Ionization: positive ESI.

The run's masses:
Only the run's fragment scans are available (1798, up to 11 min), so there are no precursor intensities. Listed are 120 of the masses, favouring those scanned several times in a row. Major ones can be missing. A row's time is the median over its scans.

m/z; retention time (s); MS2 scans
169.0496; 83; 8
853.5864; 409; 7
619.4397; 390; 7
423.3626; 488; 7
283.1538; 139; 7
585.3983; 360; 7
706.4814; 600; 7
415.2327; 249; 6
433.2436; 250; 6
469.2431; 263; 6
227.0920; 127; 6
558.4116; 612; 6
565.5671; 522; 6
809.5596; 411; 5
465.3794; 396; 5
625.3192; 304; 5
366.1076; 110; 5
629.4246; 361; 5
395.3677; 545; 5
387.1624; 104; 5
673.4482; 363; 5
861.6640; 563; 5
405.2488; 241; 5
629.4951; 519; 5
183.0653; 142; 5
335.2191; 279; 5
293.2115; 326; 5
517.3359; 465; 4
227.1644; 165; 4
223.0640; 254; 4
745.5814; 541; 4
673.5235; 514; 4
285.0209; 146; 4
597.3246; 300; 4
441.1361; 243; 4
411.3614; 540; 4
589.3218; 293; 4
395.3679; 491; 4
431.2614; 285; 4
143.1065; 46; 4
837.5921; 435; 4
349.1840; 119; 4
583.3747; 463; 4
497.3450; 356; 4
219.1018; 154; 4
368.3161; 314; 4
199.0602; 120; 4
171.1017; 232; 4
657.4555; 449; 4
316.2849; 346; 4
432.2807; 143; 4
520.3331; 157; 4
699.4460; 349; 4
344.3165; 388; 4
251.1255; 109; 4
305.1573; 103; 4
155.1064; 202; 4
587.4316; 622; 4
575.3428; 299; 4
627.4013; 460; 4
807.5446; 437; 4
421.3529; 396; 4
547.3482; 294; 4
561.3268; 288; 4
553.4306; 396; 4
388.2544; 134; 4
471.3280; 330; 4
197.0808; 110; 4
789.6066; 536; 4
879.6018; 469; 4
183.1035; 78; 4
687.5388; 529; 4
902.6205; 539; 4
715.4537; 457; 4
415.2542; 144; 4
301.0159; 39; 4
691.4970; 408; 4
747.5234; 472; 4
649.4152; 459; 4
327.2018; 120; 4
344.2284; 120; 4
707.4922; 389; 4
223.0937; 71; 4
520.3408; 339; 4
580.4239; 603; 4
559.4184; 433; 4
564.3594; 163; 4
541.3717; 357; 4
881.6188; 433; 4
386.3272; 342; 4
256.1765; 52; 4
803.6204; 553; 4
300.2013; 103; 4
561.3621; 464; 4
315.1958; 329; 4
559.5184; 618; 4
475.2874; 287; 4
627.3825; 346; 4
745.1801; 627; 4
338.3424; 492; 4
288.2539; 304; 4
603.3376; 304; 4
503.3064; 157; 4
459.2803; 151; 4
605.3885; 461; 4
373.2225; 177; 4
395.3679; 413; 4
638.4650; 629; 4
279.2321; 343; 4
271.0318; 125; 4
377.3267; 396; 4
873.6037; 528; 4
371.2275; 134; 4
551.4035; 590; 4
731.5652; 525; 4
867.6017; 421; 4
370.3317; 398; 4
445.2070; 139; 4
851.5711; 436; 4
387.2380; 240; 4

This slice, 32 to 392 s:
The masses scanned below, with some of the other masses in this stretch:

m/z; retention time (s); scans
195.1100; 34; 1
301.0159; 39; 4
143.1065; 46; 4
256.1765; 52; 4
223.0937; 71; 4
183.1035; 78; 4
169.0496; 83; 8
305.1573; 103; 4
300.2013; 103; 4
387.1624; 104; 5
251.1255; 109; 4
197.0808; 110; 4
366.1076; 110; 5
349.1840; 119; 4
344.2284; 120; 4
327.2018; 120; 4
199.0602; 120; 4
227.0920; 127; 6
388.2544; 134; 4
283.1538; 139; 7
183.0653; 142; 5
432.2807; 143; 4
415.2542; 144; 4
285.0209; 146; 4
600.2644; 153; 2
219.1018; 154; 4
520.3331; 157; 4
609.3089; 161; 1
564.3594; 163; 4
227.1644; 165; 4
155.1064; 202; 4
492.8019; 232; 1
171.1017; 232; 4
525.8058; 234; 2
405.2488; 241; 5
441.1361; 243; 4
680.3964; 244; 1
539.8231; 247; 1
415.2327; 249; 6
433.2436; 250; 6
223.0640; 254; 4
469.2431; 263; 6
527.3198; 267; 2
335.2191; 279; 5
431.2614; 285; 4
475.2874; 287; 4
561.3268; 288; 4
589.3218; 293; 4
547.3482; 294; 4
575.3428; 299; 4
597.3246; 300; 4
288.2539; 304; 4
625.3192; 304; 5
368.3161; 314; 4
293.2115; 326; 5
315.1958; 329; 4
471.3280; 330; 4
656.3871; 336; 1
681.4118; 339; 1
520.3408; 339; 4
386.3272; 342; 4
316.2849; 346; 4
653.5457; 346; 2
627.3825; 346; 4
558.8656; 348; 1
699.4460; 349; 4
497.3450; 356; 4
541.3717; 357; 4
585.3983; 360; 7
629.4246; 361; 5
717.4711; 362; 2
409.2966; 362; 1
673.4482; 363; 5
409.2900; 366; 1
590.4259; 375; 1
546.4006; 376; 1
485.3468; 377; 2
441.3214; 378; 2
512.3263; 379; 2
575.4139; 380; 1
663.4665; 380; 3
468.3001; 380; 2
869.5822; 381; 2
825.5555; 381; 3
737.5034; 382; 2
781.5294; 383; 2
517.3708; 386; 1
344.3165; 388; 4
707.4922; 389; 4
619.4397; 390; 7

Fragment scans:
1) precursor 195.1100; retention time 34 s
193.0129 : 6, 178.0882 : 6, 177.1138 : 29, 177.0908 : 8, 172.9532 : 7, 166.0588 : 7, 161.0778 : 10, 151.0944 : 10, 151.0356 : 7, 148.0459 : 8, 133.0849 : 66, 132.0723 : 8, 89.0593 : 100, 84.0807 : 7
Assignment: By mass alone: 89.0593 C4H9O2+, 84.0807 C5H10N+. Often a marker: 89.0593 (polyethylene glycol unit); isomers are possible. No confident formula. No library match.

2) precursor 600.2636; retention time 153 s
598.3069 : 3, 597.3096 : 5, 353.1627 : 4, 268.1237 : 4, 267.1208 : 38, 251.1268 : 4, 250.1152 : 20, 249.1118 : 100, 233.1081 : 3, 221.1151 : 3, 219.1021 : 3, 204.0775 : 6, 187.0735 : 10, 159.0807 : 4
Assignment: Likely Lyoniresinol 9'-glucoside, COc1cc(C2c3c(cc(OC)c(O)c3OC)CC(CO)C2COC2OC(CO)C(O)C(O)C2O)cc(OC)c1O or a close isomer (C28H38O13, [M+NH4]+). A better scan would help confirm this.
Assigned peaks: m/z 251.1268 C14H19O4+; m/z 249.1118 C14H17O4+
Candidates for C28H38O13 [M+NH4]+, with the chance of each: Lyoniresinol 9'-glucoside, COc1cc(C2c3c(cc(OC)c(O)c3OC)CC(CO)C2COC2OC(CO)C(O)C(O)C2O)cc(OC)c1O 38%; Lyoniresinol 9-glucoside, COc1cc(C2c3c(cc(OC)c(O)c3OC)CC(COC3OC(CO)C(O)C(O)C3O)C2CO)cc(OC)c1O 22%; COc1cc(C2c3c(cc(OC)c(OC)c3O)CC(COC3OC(CO)C(O)C(O)C3O)C2CO)cc(O)c1OC 8%; COc1cc(C2c3c(cc(OC)c(OC)c3O)CC(CO)C2COC2OC(CO)C(O)C(O)C2O)cc(OC)c1O 7%; none of these 25%

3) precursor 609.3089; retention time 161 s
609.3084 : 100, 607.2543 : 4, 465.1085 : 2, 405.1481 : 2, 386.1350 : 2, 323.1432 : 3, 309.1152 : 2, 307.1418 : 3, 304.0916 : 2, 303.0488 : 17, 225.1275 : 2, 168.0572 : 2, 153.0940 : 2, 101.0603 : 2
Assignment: By mass alone: 101.0603 C5H9O2+. No confident formula. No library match.

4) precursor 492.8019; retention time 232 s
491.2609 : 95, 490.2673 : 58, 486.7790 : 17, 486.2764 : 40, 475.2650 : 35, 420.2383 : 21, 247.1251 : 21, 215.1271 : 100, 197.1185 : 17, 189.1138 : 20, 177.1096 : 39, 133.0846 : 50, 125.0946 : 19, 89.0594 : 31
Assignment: By mass alone: 89.0594 C4H9O2+. Often a marker: 89.0594 (polyethylene glycol unit); isomers are possible. No confident formula. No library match.

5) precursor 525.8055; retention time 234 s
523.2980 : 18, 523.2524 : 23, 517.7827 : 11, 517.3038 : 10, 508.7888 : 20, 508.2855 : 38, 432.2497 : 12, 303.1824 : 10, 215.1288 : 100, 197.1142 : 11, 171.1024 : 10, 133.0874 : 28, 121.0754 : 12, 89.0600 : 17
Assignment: By mass alone: 121.0754 C7H9N2+, 89.0600 C4H9O2+. Often a marker: 89.0600 (polyethylene glycol unit); isomers are possible. No confident formula. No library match.

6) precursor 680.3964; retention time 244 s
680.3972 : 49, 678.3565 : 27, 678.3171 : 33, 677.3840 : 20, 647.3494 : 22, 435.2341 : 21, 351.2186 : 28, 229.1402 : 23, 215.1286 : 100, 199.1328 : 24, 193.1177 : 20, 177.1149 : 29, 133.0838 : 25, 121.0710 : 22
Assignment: No confident formula. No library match.

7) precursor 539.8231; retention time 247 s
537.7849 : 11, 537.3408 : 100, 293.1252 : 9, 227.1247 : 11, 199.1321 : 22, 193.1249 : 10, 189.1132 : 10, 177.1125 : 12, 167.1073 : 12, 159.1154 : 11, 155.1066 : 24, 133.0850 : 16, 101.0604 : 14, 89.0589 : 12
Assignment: By mass alone: 155.1066 C9H15O2+, 89.0589 C4H9O2+. No confident formula. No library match.

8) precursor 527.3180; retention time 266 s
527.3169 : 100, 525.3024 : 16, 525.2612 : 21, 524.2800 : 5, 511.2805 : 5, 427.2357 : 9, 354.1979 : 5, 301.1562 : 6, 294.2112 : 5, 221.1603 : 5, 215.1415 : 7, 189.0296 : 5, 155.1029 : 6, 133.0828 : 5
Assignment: No confident formula. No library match.

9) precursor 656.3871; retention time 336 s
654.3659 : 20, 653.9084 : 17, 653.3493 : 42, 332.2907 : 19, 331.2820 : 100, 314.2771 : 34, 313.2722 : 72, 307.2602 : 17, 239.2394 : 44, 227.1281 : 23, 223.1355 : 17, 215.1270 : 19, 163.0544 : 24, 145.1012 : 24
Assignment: By mass alone: 145.1012 C11H13+. No confident formula. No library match.

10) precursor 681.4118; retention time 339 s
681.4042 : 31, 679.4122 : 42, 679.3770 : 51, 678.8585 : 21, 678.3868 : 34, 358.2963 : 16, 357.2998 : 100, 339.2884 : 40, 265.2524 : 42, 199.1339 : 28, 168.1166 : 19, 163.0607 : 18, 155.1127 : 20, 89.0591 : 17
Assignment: By mass alone: 89.0591 C4H9O2+. Often a marker: 89.0591 (polyethylene glycol unit); isomers are possible. No confident formula. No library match.

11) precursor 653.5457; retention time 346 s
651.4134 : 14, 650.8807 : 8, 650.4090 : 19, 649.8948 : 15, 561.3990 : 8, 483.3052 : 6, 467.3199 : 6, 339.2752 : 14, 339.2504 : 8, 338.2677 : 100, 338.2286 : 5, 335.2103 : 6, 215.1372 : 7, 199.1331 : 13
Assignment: [2M+Na]+ of C18H37NO3; a weak lead is N,N-bis(2-hydroxyethyl)tetradecanamide, CCCCCCCCCCCCCC(=O)N(CCO)CCO or something close to it. Likely class: Fatty Acyls. This ion alone may not settle the call.
Assigned peaks: m/z 339.2504 C18H36NaO4+; m/z 338.2286 C17H33NNaO4+; m/z 215.1372 C8H20N2NaO3+; m/z 199.1331 C11H19O3+

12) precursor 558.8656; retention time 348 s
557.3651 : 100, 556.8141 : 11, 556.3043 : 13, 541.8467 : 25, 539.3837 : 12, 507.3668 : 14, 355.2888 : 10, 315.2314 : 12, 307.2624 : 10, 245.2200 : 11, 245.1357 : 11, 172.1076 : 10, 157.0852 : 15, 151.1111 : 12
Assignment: By mass alone: 172.1076 C7H14N3O2+. No confident formula. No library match.

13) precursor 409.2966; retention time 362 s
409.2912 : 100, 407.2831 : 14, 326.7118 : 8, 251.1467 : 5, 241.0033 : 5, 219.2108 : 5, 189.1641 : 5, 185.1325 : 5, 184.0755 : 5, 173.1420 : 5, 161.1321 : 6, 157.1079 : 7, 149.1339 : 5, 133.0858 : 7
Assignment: By mass alone: 161.1321 C12H17+, 157.1079 C6H13N4O+, 133.0858 C6H13O3+. Often a marker: 133.0858 (polyethylene glycol unit); isomers are possible. No confident formula. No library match.

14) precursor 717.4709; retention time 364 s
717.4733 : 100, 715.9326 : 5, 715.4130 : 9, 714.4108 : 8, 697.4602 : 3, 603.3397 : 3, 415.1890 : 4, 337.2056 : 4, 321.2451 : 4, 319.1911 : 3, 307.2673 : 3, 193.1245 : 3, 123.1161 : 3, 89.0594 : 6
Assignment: By mass alone: 123.1161 C9H15+, 89.0594 C4H9O2+. Often a marker: 89.0594 (polyethylene glycol unit); isomers are possible. No confident formula. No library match.

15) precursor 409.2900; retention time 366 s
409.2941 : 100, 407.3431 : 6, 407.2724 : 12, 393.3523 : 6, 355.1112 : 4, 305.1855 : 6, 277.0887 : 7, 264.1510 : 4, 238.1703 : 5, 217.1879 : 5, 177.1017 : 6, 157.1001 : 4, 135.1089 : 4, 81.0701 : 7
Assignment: By mass alone: 81.0701 C6H9+. No confident formula. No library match.

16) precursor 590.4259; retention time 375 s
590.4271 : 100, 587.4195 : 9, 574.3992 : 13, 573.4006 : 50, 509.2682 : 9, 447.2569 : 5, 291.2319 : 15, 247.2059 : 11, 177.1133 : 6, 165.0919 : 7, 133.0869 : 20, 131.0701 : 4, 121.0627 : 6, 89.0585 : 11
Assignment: Tentative composition C31H60NO9+. A better scan would help confirm this.

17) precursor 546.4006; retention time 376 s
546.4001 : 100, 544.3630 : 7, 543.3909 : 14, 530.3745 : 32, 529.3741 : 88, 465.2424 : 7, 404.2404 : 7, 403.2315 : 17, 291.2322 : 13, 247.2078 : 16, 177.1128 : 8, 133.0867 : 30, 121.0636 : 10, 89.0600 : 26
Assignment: Ion C29H56NO8+, likely [M+NH4]+ of C29H52O8; structure open. A better scan would help confirm this.
Assigned peaks: m/z 546.4001 C29H56NO8+ precursor; m/z 529.3741 C29H53O8+ (loss of NH3); m/z 403.2315 C20H35O8+; m/z 291.2322 C19H31O2+
Candidates for C29H52O8 [M+NH4]+, with the chance of each: CCCCCCC(C)(C)c1ccc(OCCOCCOCCOCCOCCOCCOCCO)cc1 17%; CCCCCCCCCc1ccc(OCCOCCOCCOCCOCCOCCOCCO)cc1 10%; none of these 73%

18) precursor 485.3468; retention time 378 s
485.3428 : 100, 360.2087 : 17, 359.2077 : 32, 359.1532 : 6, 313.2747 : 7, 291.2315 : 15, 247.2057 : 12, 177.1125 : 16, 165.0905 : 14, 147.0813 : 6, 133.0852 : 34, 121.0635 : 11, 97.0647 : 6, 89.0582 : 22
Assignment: By mass alone: 97.0647 C6H9O+. No confident formula. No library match.

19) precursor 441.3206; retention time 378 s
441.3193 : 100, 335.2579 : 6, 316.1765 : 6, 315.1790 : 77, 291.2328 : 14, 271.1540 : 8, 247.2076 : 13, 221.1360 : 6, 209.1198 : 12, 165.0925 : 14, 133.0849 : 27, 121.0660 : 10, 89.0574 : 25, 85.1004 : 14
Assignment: Tentative composition C25H45O6+. A better scan would help confirm this.
Assigned peaks: m/z 441.3193 C25H45O6+ precursor; m/z 335.2579 C21H35O3+; m/z 315.1790 C16H27O6+; m/z 291.2328 C19H31O2+; m/z 271.1540 C14H23O5+; m/z 85.1004 C6H13+
Candidates for C25H44O6 [M+H]+, with the chance of each: CCCCCCCCCc1ccc(OCCOCCOCCOCCOCCO)cc1 25%; CCCCCCCCCOCCOCCOCCOCCOCCOc1ccccc1 5%; CCCCCCCCCc1ccccc1OCCOCCOCCOCCOCCO 4%; none of these 66%

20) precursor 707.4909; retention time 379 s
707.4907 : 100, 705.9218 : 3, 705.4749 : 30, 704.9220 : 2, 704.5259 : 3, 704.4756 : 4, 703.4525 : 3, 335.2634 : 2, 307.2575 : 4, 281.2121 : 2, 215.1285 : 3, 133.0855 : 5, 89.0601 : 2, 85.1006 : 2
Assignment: Tentative composition C46H69NaO2P+. A better scan would help confirm this.

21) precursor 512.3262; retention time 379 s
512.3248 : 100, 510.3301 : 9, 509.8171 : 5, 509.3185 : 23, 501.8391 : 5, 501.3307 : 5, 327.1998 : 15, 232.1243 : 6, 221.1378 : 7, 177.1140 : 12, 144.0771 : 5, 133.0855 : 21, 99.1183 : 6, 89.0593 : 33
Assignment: By mass alone: 89.0593 C4H9O2+. Often a marker: 89.0593 (polyethylene glycol unit); isomers are possible. No confident formula. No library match.

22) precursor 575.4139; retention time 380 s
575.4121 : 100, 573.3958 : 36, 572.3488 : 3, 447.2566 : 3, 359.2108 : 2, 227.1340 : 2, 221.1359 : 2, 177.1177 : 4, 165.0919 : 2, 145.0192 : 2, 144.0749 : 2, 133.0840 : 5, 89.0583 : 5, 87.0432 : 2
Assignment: Tentative composition C29H60NaO9+. This ion alone may not settle the call.

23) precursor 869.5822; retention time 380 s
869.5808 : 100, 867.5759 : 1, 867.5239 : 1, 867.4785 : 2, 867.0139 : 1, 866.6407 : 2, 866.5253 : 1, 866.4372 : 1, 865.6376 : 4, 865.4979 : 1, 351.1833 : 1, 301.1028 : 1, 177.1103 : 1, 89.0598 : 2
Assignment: Tentative composition C42H86NaO16+. This ion alone may not settle the call.

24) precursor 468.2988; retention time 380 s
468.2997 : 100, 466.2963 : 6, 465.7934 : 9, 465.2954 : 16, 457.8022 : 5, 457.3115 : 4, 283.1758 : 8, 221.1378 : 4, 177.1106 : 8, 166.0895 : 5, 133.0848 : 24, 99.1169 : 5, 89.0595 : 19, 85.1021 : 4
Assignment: By mass alone: 99.1169 C7H15+, 89.0595 C4H9O2+. Often a marker: 89.0595 (polyethylene glycol unit); isomers are possible. No confident formula. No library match.

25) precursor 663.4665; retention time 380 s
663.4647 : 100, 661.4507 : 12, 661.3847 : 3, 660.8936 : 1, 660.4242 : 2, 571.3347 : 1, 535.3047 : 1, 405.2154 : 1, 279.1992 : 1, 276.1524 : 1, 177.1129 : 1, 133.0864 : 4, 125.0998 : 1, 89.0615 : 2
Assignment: Composition C33H68NaO11+; not identified further. This ion alone may not settle the call.

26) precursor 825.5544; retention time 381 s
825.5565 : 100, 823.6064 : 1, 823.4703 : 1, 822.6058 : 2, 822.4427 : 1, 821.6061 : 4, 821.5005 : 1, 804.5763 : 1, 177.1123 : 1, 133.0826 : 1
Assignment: Tentative composition C40H82NaO15+. This ion alone may not settle the call.

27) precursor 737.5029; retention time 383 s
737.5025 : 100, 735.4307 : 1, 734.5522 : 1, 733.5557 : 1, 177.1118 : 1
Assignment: Tentative composition C36H74NaO13+. A better scan would help confirm this.

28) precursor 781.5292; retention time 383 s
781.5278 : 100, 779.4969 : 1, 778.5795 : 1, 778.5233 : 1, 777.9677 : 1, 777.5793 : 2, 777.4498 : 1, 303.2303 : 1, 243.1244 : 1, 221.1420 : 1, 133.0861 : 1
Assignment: Tentative composition C38H78NaO14+. This ion alone may not settle the call.

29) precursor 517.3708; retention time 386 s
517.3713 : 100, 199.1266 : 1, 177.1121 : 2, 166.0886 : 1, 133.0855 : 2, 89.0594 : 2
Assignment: [M+Na]+ of C26H54O8; a weak lead is Dodecylheptaglycol, CCCCCCCCCCCCOCCOCCOCCOCCOCCOCCOCCO or something close to it. A better scan would help confirm this.
Assigned peaks: m/z 517.3713 C26H54NaO8+ precursor; m/z 177.1121 C8H17O4+; m/z 133.0855 C6H13O3+; m/z 89.0594 C4H9O2+

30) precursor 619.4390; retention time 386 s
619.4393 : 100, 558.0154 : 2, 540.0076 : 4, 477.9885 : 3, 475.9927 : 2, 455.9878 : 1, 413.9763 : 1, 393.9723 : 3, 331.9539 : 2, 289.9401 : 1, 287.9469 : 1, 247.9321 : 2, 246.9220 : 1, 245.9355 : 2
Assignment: Tentative composition C31H64NaO10+. This ion alone may not settle the call.

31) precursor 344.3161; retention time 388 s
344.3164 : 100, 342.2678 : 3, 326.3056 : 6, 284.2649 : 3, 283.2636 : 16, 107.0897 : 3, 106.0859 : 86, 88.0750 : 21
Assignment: Likely N,N-bis(2-hydroxyethyl)hexadecanamide, CCCCCCCCCCCCCCCC(=O)N(CCO)CCO or a close isomer (C20H41NO3, [M+H]+). Likely class: Fatty Acyls.
Assigned peaks: m/z 344.3164 C20H42NO3+ precursor; m/z 326.3056 C20H40NO2+ (loss of H2O); m/z 283.2636 C18H35O2+ (loss of C2H7NO); m/z 106.0859 C4H12NO2+; m/z 88.0750 C4H10NO+

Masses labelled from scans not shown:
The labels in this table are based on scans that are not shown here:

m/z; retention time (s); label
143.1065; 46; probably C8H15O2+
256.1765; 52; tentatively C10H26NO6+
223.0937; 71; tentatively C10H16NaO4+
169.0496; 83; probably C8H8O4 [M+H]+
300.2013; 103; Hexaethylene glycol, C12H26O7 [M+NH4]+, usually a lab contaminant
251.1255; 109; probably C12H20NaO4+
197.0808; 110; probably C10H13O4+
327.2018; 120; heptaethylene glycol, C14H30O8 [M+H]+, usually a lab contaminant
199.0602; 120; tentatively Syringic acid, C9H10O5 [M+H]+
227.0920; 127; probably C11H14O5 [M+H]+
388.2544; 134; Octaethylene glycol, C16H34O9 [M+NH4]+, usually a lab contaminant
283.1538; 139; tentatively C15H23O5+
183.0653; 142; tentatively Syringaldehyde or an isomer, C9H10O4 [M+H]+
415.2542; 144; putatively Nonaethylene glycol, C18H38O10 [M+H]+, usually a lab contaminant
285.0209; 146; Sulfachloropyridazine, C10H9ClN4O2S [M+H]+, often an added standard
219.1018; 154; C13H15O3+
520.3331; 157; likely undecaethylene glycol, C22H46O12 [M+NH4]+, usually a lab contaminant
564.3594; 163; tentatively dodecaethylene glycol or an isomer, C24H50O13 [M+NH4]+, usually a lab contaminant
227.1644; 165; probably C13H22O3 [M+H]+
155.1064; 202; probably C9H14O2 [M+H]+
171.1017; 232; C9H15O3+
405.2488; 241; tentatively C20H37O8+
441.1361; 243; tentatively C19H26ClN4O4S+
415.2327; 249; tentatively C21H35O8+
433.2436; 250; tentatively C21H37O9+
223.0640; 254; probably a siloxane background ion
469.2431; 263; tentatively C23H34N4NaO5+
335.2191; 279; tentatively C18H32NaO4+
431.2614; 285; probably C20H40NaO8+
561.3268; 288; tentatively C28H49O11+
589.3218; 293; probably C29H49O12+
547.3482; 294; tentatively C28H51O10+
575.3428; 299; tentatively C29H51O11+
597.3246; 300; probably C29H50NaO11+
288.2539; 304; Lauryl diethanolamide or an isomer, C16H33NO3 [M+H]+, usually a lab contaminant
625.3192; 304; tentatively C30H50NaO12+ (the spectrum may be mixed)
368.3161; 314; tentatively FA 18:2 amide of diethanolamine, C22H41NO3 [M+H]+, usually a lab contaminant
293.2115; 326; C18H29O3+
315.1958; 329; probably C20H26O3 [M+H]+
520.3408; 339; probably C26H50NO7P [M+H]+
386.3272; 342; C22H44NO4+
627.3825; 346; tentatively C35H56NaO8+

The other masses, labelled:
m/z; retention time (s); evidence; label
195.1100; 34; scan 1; not assigned
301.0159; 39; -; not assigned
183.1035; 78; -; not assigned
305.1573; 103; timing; probably [M+Na]+ of the molecule that gives 300.2013 (Hexaethylene glycol), usually a lab contaminant
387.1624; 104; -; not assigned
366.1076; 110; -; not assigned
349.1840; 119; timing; probably [M+Na]+ of the molecule that gives 327.2018 (heptaethylene glycol), usually a lab contaminant
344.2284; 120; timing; probably [M+NH4]+ of the molecule that gives 327.2018 (heptaethylene glycol), usually a lab contaminant
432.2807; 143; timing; probably [M+NH4]+ of the molecule that gives 415.2542 (putatively Nonaethylene glycol), usually a lab contaminant
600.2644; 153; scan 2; likely Lyoniresinol 9'-glucoside or an isomer, C28H38O13 [M+NH4]+
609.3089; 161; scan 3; not assigned
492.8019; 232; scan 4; not assigned
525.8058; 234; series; likely an ethoxylated polymer, in a series with steps of C2H4O
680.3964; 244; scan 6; not assigned
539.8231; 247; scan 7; not assigned
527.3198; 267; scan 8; not assigned
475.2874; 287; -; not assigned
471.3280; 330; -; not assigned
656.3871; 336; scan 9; not assigned
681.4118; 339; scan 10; not assigned
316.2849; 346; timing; probably [M+H]+ of the molecule that gives 653.5457 (tentatively N,N-bis(2-hydroxyethyl)tetradecanamide or an isomer), usually a lab contaminant
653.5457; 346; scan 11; tentatively N,N-bis(2-hydroxyethyl)tetradecanamide or an isomer, C18H37NO3 [2M+Na]+, usually a lab contaminant
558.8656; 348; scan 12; not assigned
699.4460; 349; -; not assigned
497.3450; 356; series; likely an ethoxylated polymer, in a series with steps of C2H4O
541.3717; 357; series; likely an ethoxylated polymer, in a series with steps of C2H4O
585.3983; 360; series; likely an ethoxylated polymer, in a series with steps of C2H4O
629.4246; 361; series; likely an ethoxylated polymer, in a series with steps of C2H4O
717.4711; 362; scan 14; not assigned
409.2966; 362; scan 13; not assigned
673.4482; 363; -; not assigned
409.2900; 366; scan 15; not assigned
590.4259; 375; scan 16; tentatively C31H60NO9+
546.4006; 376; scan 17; probably C29H52O8 [M+NH4]+
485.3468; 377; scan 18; not assigned
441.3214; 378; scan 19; tentatively C25H45O6+
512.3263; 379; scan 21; not assigned
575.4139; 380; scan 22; tentatively C29H60NaO9+
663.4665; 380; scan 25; probably C33H68NaO11+
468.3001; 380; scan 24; not assigned
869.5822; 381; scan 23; tentatively C42H86NaO16+, in a PEG-type series, so probably a contaminant
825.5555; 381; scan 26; tentatively C40H82NaO15+, in a PEG-type series, so probably a contaminant
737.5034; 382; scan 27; tentatively C36H74NaO13+, in a PEG-type series, so probably a contaminant
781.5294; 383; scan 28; tentatively C38H78NaO14+, in a PEG-type series, so probably a contaminant
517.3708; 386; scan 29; tentatively Dodecylheptaglycol or an isomer, C26H54O8 [M+Na]+, usually a lab contaminant
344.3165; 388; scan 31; likely N,N-bis(2-hydroxyethyl)hexadecanamide or an isomer, C20H41NO3 [M+H]+, usually a lab contaminant
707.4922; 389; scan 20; tentatively C46H69NaO2P+
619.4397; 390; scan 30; tentatively C31H64NaO10+

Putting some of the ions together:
- At 103 s, 2 masses probably come from one molecule, Hexaethylene glycol (C12H26O7), usually a lab contaminant: 300.2013 [M+NH4]+ and 305.1573 [M+Na]+.
- At 120 s, 3 masses probably come from one molecule, heptaethylene glycol (C14H30O8), usually a lab contaminant: 327.2018 [M+H]+, 349.1840 [M+Na]+ and 344.2284 [M+NH4]+.
- At 144 s, 2 masses probably come from one molecule, putatively Nonaethylene glycol (C18H38O10), usually a lab contaminant: 415.2542 [M+H]+ and 432.2807 [M+NH4]+.
- At 346 s, 2 masses probably come from one molecule, tentatively N,N-bis(2-hydroxyethyl)tetradecanamide or an isomer (C18H37NO3), usually a lab contaminant: 653.5457 [2M+Na]+ and 316.2849 [M+H]+.